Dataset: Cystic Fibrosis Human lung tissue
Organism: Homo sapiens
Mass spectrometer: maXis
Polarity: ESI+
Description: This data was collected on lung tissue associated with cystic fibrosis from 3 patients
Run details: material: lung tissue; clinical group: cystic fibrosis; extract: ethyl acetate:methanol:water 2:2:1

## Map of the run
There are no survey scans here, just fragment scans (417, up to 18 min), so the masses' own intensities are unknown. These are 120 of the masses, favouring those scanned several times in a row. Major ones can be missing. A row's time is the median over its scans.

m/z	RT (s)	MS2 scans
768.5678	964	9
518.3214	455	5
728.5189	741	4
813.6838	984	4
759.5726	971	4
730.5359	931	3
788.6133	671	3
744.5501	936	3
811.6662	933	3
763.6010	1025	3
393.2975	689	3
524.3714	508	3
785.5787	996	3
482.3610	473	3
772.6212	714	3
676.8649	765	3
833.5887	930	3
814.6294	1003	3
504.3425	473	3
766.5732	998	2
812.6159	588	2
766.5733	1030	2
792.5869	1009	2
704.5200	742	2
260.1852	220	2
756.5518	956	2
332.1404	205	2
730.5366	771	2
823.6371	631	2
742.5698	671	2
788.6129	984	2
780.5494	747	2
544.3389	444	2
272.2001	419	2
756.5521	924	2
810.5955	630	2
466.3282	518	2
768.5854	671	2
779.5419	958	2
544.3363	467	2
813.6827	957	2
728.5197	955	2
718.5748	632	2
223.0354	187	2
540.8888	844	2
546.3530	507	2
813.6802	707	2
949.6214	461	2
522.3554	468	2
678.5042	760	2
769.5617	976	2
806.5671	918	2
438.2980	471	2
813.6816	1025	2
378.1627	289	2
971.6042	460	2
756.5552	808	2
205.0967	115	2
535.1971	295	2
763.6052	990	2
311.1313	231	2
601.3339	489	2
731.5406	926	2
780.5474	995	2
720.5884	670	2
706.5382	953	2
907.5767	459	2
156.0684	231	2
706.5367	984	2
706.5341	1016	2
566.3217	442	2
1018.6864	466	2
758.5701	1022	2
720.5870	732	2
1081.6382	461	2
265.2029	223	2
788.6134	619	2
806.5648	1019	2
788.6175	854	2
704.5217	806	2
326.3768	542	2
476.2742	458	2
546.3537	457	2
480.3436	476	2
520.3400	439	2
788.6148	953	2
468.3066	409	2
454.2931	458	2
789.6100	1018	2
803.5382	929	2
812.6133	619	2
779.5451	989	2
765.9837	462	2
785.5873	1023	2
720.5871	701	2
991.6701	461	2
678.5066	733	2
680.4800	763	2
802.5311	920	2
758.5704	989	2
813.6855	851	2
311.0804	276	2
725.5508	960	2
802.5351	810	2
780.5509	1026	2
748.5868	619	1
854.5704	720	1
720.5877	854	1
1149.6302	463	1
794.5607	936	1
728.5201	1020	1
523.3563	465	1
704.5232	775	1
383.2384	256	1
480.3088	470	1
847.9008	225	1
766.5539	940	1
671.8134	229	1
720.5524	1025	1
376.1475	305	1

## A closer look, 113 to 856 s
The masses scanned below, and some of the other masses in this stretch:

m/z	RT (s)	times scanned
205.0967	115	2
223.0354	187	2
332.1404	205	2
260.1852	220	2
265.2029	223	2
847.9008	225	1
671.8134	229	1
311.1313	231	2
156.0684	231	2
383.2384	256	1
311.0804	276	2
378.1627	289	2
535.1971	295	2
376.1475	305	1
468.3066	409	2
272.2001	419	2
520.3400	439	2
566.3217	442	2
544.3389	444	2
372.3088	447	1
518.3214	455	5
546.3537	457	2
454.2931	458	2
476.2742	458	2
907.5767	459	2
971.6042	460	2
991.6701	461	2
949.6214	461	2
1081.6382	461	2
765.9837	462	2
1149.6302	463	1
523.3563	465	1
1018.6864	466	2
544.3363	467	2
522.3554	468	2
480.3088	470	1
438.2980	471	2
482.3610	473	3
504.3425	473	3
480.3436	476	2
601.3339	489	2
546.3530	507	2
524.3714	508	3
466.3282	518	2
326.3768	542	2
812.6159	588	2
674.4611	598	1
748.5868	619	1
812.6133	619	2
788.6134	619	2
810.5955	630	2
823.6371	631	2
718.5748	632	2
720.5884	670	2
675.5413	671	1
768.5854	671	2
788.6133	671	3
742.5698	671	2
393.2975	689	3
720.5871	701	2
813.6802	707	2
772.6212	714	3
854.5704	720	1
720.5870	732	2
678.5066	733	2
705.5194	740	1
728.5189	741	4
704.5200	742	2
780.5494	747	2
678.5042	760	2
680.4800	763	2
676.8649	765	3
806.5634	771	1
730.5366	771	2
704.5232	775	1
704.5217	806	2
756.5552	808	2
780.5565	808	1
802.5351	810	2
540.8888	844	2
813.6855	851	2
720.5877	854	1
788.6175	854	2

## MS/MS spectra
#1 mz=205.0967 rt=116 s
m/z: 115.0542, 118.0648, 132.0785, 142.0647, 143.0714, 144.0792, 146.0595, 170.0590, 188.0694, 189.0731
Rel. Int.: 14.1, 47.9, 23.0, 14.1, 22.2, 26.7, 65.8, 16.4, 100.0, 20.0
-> Neutral formula C11H12N2O2 ([M+H]+); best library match Tryptophan, SMILES NC(Cc1c[nH]c2ccccc12)C(=O)O. (Indoles and derivatives).
Fragment ions:
  115.0542: C9H7+ (loss of C2H6N2O2)
  118.0648: C8H8N+ (loss of C3H5NO2)
  142.0647: C10H8N+ (loss of CH5NO2)
  146.0595: C9H8NO+ (loss of C2H5NO)
  170.0590: C11H8NO+ (loss of H2O + NH3)
  188.0694: C11H10NO2+ (loss of NH3)

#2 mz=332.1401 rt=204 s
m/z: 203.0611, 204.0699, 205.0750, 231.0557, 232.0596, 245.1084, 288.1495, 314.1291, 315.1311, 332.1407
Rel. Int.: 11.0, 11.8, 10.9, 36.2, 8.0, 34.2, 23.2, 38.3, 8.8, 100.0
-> Likely formula C17H18FN3O3 ([M+H]+, ion C17H19FN3O3+). Estimated probability 0.98. Likely class: Quinolines and derivatives.
Fragment ions:
  203.0611: C11H8FN2O+ (loss of C6H11NO2)
  204.0699: C11H9FN2O+•
  205.0750: C14H9N2+
  231.0557: C12H8FN2O2+ (loss of C5H11NO)
  245.1084: C14H14FN2O+ (loss of C3H5NO2)
  288.1495: C16H19FN3O+ (loss of CO2)
  314.1291: C17H17FN3O2+ (loss of H2O)
  332.1407: C17H19FN3O3+ precursor

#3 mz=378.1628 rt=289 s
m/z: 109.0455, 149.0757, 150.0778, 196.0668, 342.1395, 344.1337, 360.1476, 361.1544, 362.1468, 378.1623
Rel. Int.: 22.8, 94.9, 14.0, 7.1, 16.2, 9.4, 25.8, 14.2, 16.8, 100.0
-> C21H25ClFNO2, seen as [M+H]+; assigned to Reduced haloperidol, OC(CCCN1CCC(O)(c2ccc(Cl)cc2)CC1)c1ccc(F)cc1. Estimated probability 0.98. Likely class: Piperidines.
Candidates for C21H25ClFNO2 [M+H]+, with the chance of each:
  Reduced haloperidol, OC(CCCN1CCC(O)(c2ccc(Cl)cc2)CC1)c1ccc(F)cc1 0.98
  none of these 0.02
Fragment ions:
  149.0757: C10H10F+
  342.1395: C21H22ClFN+ (loss of 2 H2O)
  378.1623: C21H26ClFNO2+ precursor

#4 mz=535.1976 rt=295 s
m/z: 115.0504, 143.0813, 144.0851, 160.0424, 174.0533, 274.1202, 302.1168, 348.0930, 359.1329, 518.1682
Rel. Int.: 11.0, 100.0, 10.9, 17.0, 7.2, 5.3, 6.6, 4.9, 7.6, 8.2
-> Neutral formula C23H27N5O7S ([M+NH4]+); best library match piperacillin, SMILES CCN1CCN(C(=O)NC(C(=O)NC2C(=O)N3C2SC(C)(C)C3C(=O)O)c2ccccc2)C(=O)C1=O. Compound class: Carboxylic acids and derivatives.
Fragment ions:
  143.0813: C6H11N2O2+
  160.0424: C6H10NO2S+

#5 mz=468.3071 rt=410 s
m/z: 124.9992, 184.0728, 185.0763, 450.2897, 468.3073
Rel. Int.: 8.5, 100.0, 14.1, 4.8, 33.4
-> Composition C22H47NO7P+; not identified further. Estimated probability 1.00. Likely class: Glycerophospholipids.

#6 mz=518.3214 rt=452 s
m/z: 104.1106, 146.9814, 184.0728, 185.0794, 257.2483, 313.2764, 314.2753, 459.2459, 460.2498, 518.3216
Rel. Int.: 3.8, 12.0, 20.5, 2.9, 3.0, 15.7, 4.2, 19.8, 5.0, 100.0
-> Composition C24H50NNaO7P+; not identified further. Estimated probability 1.00. Likely class: Glycerophospholipids.
Fragment ions:
  185.0794: C9H13O4+
  257.2483: C16H33O2+
  313.2764: C22H35N+•
  459.2459: C21H41NaO7P+ (loss of C3H9N)
  518.3216: C24H50NNaO7P+ precursor

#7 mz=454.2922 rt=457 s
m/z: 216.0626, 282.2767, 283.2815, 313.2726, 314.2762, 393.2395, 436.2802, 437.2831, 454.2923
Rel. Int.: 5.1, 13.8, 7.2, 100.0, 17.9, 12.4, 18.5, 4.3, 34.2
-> [M+H]+ of LPE 16:0, C21H44NO7P (rule-based lipid annotation). Branching and the place of the chain on the backbone are not determined.
Fragment ions:
  216.0626: C5H15NO6P+
  282.2767: C18H36NO+ (loss of C3H9O6P)
  313.2726: C19H37O3+ (loss of C2H8NO4P)
  393.2395: C19H38O6P+ (loss of C2H7NO)
  436.2802: C21H43NO6P+ (loss of H2O)
  454.2923: C21H45NO7P+ precursor

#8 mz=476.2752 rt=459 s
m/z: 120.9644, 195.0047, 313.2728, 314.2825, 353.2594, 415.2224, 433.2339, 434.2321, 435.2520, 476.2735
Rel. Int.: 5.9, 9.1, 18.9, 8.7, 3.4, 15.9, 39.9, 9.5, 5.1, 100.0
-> Comes out with scan 7, and together they fit one molecule, C21H44NO7P, as [M+H]+ there and [M+Na]+ here. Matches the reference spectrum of LPE 16:0: C21H44NO7P, ion [M+Na]+. Branching and the place of the chain on the backbone are not determined. Compound class: lysophosphatidylethanolamine.
Fragment ions:
  313.2728: C19H37O3+ (loss of C2H7NNaO4P)
  415.2224: C19H37NaO6P+ (loss of C2H7NO)
  433.2339: C19H39NaO7P+ (loss of C2H5N)
  476.2735: C21H44NNaO7P+ precursor

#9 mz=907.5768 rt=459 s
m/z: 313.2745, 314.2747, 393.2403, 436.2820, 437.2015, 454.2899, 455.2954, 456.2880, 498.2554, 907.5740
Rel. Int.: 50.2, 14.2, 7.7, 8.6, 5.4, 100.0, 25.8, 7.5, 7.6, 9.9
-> Comes out with scan 7, and the two masses fit one molecule, C21H44NO7P, as [M+H]+ there and [2M+H]+ here. That would make the ion C42H89N2O14P2+.
Fragment ions:
  454.2899: C21H45NO7P+
  907.5740: C42H89N2O14P2+ precursor

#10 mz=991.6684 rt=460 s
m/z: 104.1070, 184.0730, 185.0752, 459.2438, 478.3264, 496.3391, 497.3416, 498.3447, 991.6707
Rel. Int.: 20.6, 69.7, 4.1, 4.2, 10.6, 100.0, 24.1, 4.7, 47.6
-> Composition C48H101N2O14P2+; not identified further. Estimated probability 0.98. Likely class: Glycerophospholipids.
Fragment ions:
  104.1070: C5H14NO+
  478.3264: C24H49NO6P+
  991.6707: C48H101N2O14P2+ precursor

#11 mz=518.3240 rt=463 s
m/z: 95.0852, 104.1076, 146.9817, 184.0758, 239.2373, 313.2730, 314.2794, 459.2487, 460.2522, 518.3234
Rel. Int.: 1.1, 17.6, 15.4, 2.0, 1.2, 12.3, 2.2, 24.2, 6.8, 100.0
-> C24H50NO7P, [M+Na]+: LPC 16:0 or an isomer (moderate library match). (lysophosphatidylcholine).
Fragment ions:
  95.0852: C7H11+
  104.1076: C5H14NO+
  313.2730: C19H37O3+
  459.2487: C21H41NaO7P+ (loss of C3H9N)

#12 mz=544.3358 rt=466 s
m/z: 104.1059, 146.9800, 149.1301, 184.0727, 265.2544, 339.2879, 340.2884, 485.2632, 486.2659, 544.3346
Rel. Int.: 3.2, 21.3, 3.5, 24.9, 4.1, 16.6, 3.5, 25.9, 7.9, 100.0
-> Composition C26H52NNaO7P+; not identified further. Estimated probability 0.95. Likely class: Glycerophospholipids.
Fragment ions:
  104.1059: C5H14NO+
  485.2632: C23H43NaO7P+ (loss of C3H9N)
  544.3346: C26H52NNaO7P+ precursor

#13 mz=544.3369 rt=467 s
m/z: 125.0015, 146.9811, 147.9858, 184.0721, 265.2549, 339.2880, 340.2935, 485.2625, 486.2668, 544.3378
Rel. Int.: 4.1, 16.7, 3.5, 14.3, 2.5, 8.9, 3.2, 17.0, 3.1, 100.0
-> Likely formula C26H52NO7P ([M+Na]+, ion C26H52NNaO7P+). Estimated probability 0.93. Likely class: Glycerophospholipids.
Fragment ions:
  485.2625: C23H43NaO7P+ (loss of C3H9N)
  544.3378: C26H52NNaO7P+ precursor

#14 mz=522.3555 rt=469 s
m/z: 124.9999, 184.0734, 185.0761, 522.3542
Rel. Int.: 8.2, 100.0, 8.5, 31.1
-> Elutes with scan 13, and together they fit one molecule, C26H52NO7P, as [M+Na]+ there and [M+H]+ here. Level 3: LPC 18:1 | C26H52NO7P | [M+H]+.

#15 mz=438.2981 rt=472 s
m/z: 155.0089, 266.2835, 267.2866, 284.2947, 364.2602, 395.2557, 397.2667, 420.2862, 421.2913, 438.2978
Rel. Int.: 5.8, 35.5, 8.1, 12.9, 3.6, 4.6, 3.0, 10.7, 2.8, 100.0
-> Level 3: C21H44NO6P | [M+H]+ | LPE O-16:1 or isomer. The chain is known only by its carbons and double bonds. (ether lysophosphatidylethanolamine).
Fragment ions:
  155.0089: C3H8O5P+
  266.2835: C18H36N+ (loss of C3H9O6P)
  284.2947: C18H38NO+ (loss of C3H7O5P)
  364.2602: C18H39NO4P+ (loss of C3H6O2)
  420.2862: C21H43NO5P+ (loss of H2O)
  438.2978: C21H45NO6P+ precursor

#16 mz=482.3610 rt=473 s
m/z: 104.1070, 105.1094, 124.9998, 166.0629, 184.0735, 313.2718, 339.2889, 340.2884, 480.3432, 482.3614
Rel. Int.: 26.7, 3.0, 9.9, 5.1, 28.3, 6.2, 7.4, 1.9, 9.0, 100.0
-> C24H52NO6P, [M+H]+: LPC O-16:0 or an isomer (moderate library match). The spectrum gives chain length, not branching or attachment site. Class: ether lysophosphatidylcholine.
Fragment ions:
  104.1070: C5H14NO+
  482.3614: C24H53NO6P+ precursor

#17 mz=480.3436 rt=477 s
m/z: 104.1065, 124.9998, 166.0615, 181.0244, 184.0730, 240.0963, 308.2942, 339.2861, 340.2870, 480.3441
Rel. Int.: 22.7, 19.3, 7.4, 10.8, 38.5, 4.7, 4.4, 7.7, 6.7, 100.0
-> Likely formula C24H50NO6P ([M+H]+, ion C24H51NO6P+). Estimated probability 0.96. Likely class: Glycerophospholipids.
Fragment ions:
  104.1065: C5H14NO+
  166.0615: C5H13NO3P+
  181.0244: C5H10O5P+
  308.2942: C20H38NO+
  339.2861: C21H39O3+
  480.3441: C24H51NO6P+ precursor

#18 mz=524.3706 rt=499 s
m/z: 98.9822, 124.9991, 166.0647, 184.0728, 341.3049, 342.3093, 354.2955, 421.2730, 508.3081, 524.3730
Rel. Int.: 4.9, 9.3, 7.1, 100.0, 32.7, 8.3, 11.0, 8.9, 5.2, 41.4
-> Composition C26H55NO7P+; not identified further. Estimated probability 1.00. Likely class: Glycerophospholipids.
Fragment ions:
  166.0647: C12H8N+
  341.3049: C21H41O3+ (loss of C5H14NO4P)
  524.3730: C26H55NO7P+ precursor

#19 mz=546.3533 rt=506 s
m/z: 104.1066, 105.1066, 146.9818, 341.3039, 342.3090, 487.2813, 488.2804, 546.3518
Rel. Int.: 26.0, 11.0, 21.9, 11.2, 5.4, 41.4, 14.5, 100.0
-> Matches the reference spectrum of LPC 18:0: C26H54NO7P, ion [M+Na]+. (lysophosphatidylcholine).
Fragment ions:
  104.1066: C5H14NO+
  341.3039: C21H41O3+
  546.3518: C26H54NNaO7P+ precursor

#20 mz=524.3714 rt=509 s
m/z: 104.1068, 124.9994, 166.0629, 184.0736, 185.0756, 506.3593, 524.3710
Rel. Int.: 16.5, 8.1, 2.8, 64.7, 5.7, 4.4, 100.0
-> Comes out with scan 19, and together they fit one molecule, C26H54NO7P, as [M+Na]+ there and [M+H]+ here. Fragments are those of a lysophosphatidylcholine. Mass fits LPC 18:0, C26H54NO7P, as [M+H]+.
Fragment ions:
  104.1068: C5H14NO+
  166.0629: C5H13NO3P+
  506.3593: C26H53NO6P+ (loss of H2O)
  524.3710: C26H55NO7P+ precursor

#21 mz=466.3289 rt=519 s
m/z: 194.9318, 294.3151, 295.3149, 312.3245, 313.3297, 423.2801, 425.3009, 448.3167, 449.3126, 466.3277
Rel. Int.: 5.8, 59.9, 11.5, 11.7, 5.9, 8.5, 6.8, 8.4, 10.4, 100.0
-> Likely formula C23H48NO6P ([M+H]+, ion C23H49NO6P+). Estimated probability 0.94. Likely class: Glycerophospholipids.
Candidates for C23H48NO6P [M+H]+, with the chance of each:
  CCCCCCCCC=CCCCCCCCCNCCOP(=O)(O)OCC(O)CO (in silico) 0.09
  none of these 0.91
Fragment ions:
  294.3151: C20H40N+ (loss of C3H9O6P)
  312.3245: C20H42NO+ (loss of C3H7O5P)
  425.3009: C21H46O6P+ (loss of C2H3N)
  448.3167: C23H47NO5P+ (loss of H2O)
  466.3277: C23H49NO6P+ precursor

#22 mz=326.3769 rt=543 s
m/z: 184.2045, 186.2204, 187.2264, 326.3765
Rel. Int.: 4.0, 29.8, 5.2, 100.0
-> [M]+ of C22H48N: Didecyl-dimethylammonium, CCCCCCCCCC[N+](C)(C)CCCCCCCCCC, or an isomer much like it. Estimated probability 0.96. Likely class: Organonitrogen compounds.
Fragment ions:
  184.2045: C12H26N+ (loss of C10H22)
  186.2204: C12H28N+ (loss of C10H20)
  326.3765: C22H48N+ precursor

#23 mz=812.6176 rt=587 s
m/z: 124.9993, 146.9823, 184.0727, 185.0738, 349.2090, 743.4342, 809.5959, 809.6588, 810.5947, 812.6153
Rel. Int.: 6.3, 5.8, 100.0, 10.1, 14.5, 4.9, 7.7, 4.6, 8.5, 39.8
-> Lipid PC 38:3 (C46H86NO8P, [M+H]+); chains and positions are not fixed. Estimated probability 0.97.

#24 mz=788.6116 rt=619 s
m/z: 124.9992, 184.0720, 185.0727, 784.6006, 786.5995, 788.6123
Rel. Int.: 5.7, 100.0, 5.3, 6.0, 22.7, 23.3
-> phosphatidylcholine; PC 36:1; C44H86NO8P; [M+H]+. Only the total of carbons and double bonds is known.

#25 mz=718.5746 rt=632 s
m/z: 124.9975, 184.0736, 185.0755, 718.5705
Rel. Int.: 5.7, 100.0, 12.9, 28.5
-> Likely formula C40H80NO7P ([M+H]+, ion C40H81NO7P+). Estimated probability 0.99. Likely class: Glycerophospholipids.

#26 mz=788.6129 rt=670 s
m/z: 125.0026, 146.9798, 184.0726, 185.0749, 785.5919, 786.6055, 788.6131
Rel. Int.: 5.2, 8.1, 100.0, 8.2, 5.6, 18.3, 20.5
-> Likely formula C44H86NO8P ([M+H]+, ion C44H87NO8P+). Estimated probability 0.96. Likely class: Glycerophospholipids.

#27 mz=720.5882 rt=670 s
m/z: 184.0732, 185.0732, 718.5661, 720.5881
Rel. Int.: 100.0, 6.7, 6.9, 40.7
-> Lipid PC O-32:0 (C40H82NO7P, [M+H]+); chains and positions are not fixed. Estimated probability 0.91.

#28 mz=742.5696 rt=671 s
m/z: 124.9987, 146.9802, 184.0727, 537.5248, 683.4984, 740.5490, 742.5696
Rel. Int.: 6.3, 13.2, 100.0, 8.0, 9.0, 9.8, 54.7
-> Appears at about the same time as scan 27, and the two masses fit one molecule, C40H82NO7P, as [M+H]+ there and [M+Na]+ here. The ion is then C40H82NNaO7P+.
Fragment ions:
  683.4984: C37H73NaO7P+ (loss of C3H9N)
  742.5696: C40H82NNaO7P+ precursor

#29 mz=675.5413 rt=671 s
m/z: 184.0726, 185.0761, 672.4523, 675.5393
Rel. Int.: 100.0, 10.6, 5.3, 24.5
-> Likely formula C37H75N2O6P ([M+H]+, ion C37H76N2O6P+). Estimated probability 0.94.

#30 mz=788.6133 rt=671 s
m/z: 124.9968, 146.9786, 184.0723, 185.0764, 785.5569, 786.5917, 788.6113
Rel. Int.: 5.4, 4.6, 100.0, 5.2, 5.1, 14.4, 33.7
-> Likely formula C44H86NO8P ([M+H]+, ion C44H87NO8P+). Estimated probability 0.96. Likely class: Glycerophospholipids.

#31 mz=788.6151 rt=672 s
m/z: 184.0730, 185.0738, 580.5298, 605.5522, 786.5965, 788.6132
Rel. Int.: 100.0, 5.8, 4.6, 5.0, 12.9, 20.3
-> Level 3: PC 36:1 | C44H86NO8P | [M+H]+.
Fragment ions:
  580.5298: C36H70NO4+
  788.6132: C44H87NO8P+ precursor

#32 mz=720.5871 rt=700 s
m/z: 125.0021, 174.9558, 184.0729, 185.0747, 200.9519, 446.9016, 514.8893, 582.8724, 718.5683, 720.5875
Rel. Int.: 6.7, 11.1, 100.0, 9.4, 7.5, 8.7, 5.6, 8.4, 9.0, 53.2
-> Lipid: PC O-32:0 (C40H82NO7P, [M+H]+).

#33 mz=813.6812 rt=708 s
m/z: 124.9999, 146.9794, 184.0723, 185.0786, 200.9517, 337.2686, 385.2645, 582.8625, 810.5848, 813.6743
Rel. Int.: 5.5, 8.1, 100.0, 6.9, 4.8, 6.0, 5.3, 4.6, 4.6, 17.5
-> Lipid SM 42:2;O2 (C47H93N2O6P, [M+H]+); chains and positions are not fixed. Estimated probability 0.92.

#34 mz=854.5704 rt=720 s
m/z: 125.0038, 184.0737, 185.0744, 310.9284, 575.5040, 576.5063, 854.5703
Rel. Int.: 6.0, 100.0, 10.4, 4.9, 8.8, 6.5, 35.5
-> Lipid: PC 42:10 (C50H80NO8P, [M+H]+).
Fragment ions:
  576.5063: C33H71NO4P+
  854.5703: C50H81NO8P+ precursor

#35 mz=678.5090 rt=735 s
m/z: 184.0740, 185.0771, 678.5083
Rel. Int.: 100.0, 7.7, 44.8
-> [M+H]+ of PC 28:0, C36H72NO8P (rule-based lipid annotation).

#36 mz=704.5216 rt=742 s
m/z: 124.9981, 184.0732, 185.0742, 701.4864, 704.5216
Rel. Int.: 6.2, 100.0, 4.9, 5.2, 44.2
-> Level 3: PC 30:1 | C38H74NO8P | [M+H]+.

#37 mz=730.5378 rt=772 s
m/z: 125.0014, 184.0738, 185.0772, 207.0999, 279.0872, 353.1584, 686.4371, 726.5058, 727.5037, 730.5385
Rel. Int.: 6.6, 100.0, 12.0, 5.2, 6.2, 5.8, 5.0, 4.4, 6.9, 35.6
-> Lipid: PC 32:2 (C40H76NO8P, [M+H]+).
Fragment ions:
  207.0999: C12H15O3+
  730.5385: C40H77NO8P+ precursor

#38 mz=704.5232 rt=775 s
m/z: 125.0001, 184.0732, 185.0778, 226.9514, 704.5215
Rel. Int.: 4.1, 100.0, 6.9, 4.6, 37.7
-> Likely formula C38H74NO8P ([M+H]+, ion C38H75NO8P+). Estimated probability 0.99. Likely class: Glycerophospholipids.

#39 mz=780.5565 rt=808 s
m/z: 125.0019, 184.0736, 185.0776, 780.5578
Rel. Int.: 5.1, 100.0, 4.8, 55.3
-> Fragments are those of a phosphatidylcholine. Mass fits PC 36:5, C44H78NO8P, as [M+H]+. Only the total of carbons and double bonds is known.

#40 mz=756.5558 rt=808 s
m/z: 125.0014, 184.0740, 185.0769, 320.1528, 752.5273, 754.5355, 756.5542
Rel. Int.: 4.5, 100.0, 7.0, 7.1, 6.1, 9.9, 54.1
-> Likely formula C42H78NO8P ([M+H]+, ion C42H79NO8P+). Estimated probability 0.96. Likely class: Glycerophospholipids.

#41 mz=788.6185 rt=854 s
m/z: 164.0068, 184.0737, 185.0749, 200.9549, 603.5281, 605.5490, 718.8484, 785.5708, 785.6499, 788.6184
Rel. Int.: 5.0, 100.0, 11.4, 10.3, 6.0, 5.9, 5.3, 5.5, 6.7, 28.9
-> PC 36:1, C44H86NO8P, [M+H]+; phosphatidylcholine by its class-specific fragments.
Fragment ions:
  605.5490: C39H73O4+ (loss of C5H14NO4P)
  788.6184: C44H87NO8P+ precursor

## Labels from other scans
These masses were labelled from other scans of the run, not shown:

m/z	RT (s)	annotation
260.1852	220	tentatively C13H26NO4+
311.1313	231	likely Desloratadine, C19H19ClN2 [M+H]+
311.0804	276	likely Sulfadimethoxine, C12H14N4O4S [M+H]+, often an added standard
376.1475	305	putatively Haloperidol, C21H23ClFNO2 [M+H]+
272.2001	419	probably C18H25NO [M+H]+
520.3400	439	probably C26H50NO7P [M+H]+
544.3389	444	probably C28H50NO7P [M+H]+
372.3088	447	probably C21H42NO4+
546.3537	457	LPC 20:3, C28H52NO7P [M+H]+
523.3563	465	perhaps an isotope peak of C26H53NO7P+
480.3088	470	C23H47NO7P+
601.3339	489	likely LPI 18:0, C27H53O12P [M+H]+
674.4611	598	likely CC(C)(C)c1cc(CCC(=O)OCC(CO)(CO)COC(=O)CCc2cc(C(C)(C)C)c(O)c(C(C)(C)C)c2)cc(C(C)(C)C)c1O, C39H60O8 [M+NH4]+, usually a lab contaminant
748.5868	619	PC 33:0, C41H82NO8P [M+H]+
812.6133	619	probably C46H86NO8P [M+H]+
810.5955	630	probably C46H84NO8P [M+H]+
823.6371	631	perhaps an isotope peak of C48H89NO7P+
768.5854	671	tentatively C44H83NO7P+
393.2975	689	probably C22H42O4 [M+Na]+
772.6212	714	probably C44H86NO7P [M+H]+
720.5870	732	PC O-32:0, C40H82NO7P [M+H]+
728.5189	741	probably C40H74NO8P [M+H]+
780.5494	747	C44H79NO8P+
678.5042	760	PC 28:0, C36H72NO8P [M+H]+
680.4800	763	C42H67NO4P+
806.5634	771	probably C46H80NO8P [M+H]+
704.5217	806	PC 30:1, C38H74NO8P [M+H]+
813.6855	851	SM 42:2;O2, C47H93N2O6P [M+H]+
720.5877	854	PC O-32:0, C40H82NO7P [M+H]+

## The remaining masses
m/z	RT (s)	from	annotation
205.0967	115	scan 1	putatively Tryptophan, C11H12N2O2 [M+H]+
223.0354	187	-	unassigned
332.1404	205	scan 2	probably C17H18FN3O3 [M+H]+
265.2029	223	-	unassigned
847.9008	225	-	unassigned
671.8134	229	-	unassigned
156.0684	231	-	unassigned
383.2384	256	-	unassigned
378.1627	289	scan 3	Reduced haloperidol, C21H25ClFNO2 [M+H]+
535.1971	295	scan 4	putatively piperacillin, C23H27N5O7S [M+NH4]+
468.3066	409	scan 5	C22H47NO7P+
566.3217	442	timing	probably [M+Na]+ of the molecule that gives 544.3389 (C28H50NO7P)
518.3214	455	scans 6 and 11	tentatively LPC 16:0 or an isomer, C24H50NO7P [M+Na]+
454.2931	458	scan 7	LPE 16:0, C21H44NO7P [M+H]+
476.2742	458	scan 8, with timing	probably [M+Na]+ of the molecule that gives 454.2931 (LPE 16:0)
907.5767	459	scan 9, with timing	probably [2M+H]+ of the molecule that gives 454.2931 (LPE 16:0)
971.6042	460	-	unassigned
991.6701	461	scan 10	C48H101N2O14P2+
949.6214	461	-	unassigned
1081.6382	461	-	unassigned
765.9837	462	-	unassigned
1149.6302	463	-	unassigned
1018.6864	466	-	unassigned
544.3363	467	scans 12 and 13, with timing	probably [M+Na]+ of the molecule that gives 522.3554 (LPC 18:1)
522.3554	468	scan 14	LPC 18:1, C26H52NO7P [M+H]+
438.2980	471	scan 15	tentatively LPE O-16:1 or an isomer, C21H44NO6P [M+H]+
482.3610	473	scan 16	tentatively LPC O-16:0 or an isomer, C24H52NO6P [M+H]+
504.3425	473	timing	probably [M+Na]+ of the molecule that gives 482.3610 (tentatively LPC O-16:0 or an isomer)
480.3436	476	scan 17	probably C24H50NO6P [M+H]+
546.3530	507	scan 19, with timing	probably [M+Na]+ of the molecule that gives 524.3714 (LPC 18:0)
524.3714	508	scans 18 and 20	LPC 18:0, C26H54NO7P [M+H]+
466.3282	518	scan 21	probably C23H48NO6P [M+H]+
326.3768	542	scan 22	Didecyl-dimethylammonium or an isomer, C22H48N [M]+, usually a lab contaminant
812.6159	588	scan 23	PC 38:3, C46H86NO8P [M+H]+
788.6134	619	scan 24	PC 36:1, C44H86NO8P [M+H]+
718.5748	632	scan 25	probably C40H80NO7P [M+H]+
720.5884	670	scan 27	PC O-32:0, C40H82NO7P [M+H]+
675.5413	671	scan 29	probably C37H75N2O6P [M+H]+
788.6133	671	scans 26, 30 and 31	PC 36:1, C44H86NO8P [M+H]+
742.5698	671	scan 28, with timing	probably [M+Na]+ of the molecule that gives 720.5884 (PC O-32:0)
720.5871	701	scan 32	PC O-32:0, C40H82NO7P [M+H]+
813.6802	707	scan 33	SM 42:2;O2, C47H93N2O6P [M+H]+
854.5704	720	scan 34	PC 42:10, C50H80NO8P [M+H]+
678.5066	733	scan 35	PC 28:0, C36H72NO8P [M+H]+
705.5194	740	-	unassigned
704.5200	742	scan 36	PC 30:1, C38H74NO8P [M+H]+
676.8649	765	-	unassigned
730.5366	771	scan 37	PC 32:2, C40H76NO8P [M+H]+
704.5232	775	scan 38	probably C38H74NO8P [M+H]+
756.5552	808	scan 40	probably C42H78NO8P [M+H]+
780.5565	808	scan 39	PC 36:5, C44H78NO8P [M+H]+
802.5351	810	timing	probably [M+Na]+ of the molecule that gives 780.5565 (PC 36:5)
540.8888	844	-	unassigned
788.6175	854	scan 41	PC 36:1, C44H86NO8P [M+H]+

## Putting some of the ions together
- At 444 s, 2 masses probably come from one molecule, C28H50NO7P: 544.3389 [M+H]+ and 566.3217 [M+Na]+.
- At 458 s, 3 masses probably come from one molecule, LPE 16:0 (C21H44NO7P): 454.2931 [M+H]+, 476.2742 [M+Na]+ and 907.5767 [2M+H]+.
- At 468 s, 2 masses probably come from one molecule, LPC 18:1 (C26H52NO7P): 522.3554 [M+H]+ and 544.3363 [M+Na]+.
- At 473 s, 2 masses probably come from one molecule, tentatively LPC O-16:0 or an isomer (C24H52NO6P): 482.3610 [M+H]+ and 504.3425 [M+Na]+.
- At 508 s, 2 masses probably come from one molecule, LPC 18:0 (C26H54NO7P): 524.3714 [M+H]+ and 546.3530 [M+Na]+.
- At 670 s, 2 masses probably come from one molecule, PC O-32:0 (C40H82NO7P): 720.5884 [M+H]+ and 742.5698 [M+Na]+.
- At 808 s, 2 masses probably come from one molecule, PC 36:5 (C44H78NO8P): 780.5565 [M+H]+ and 802.5351 [M+Na]+.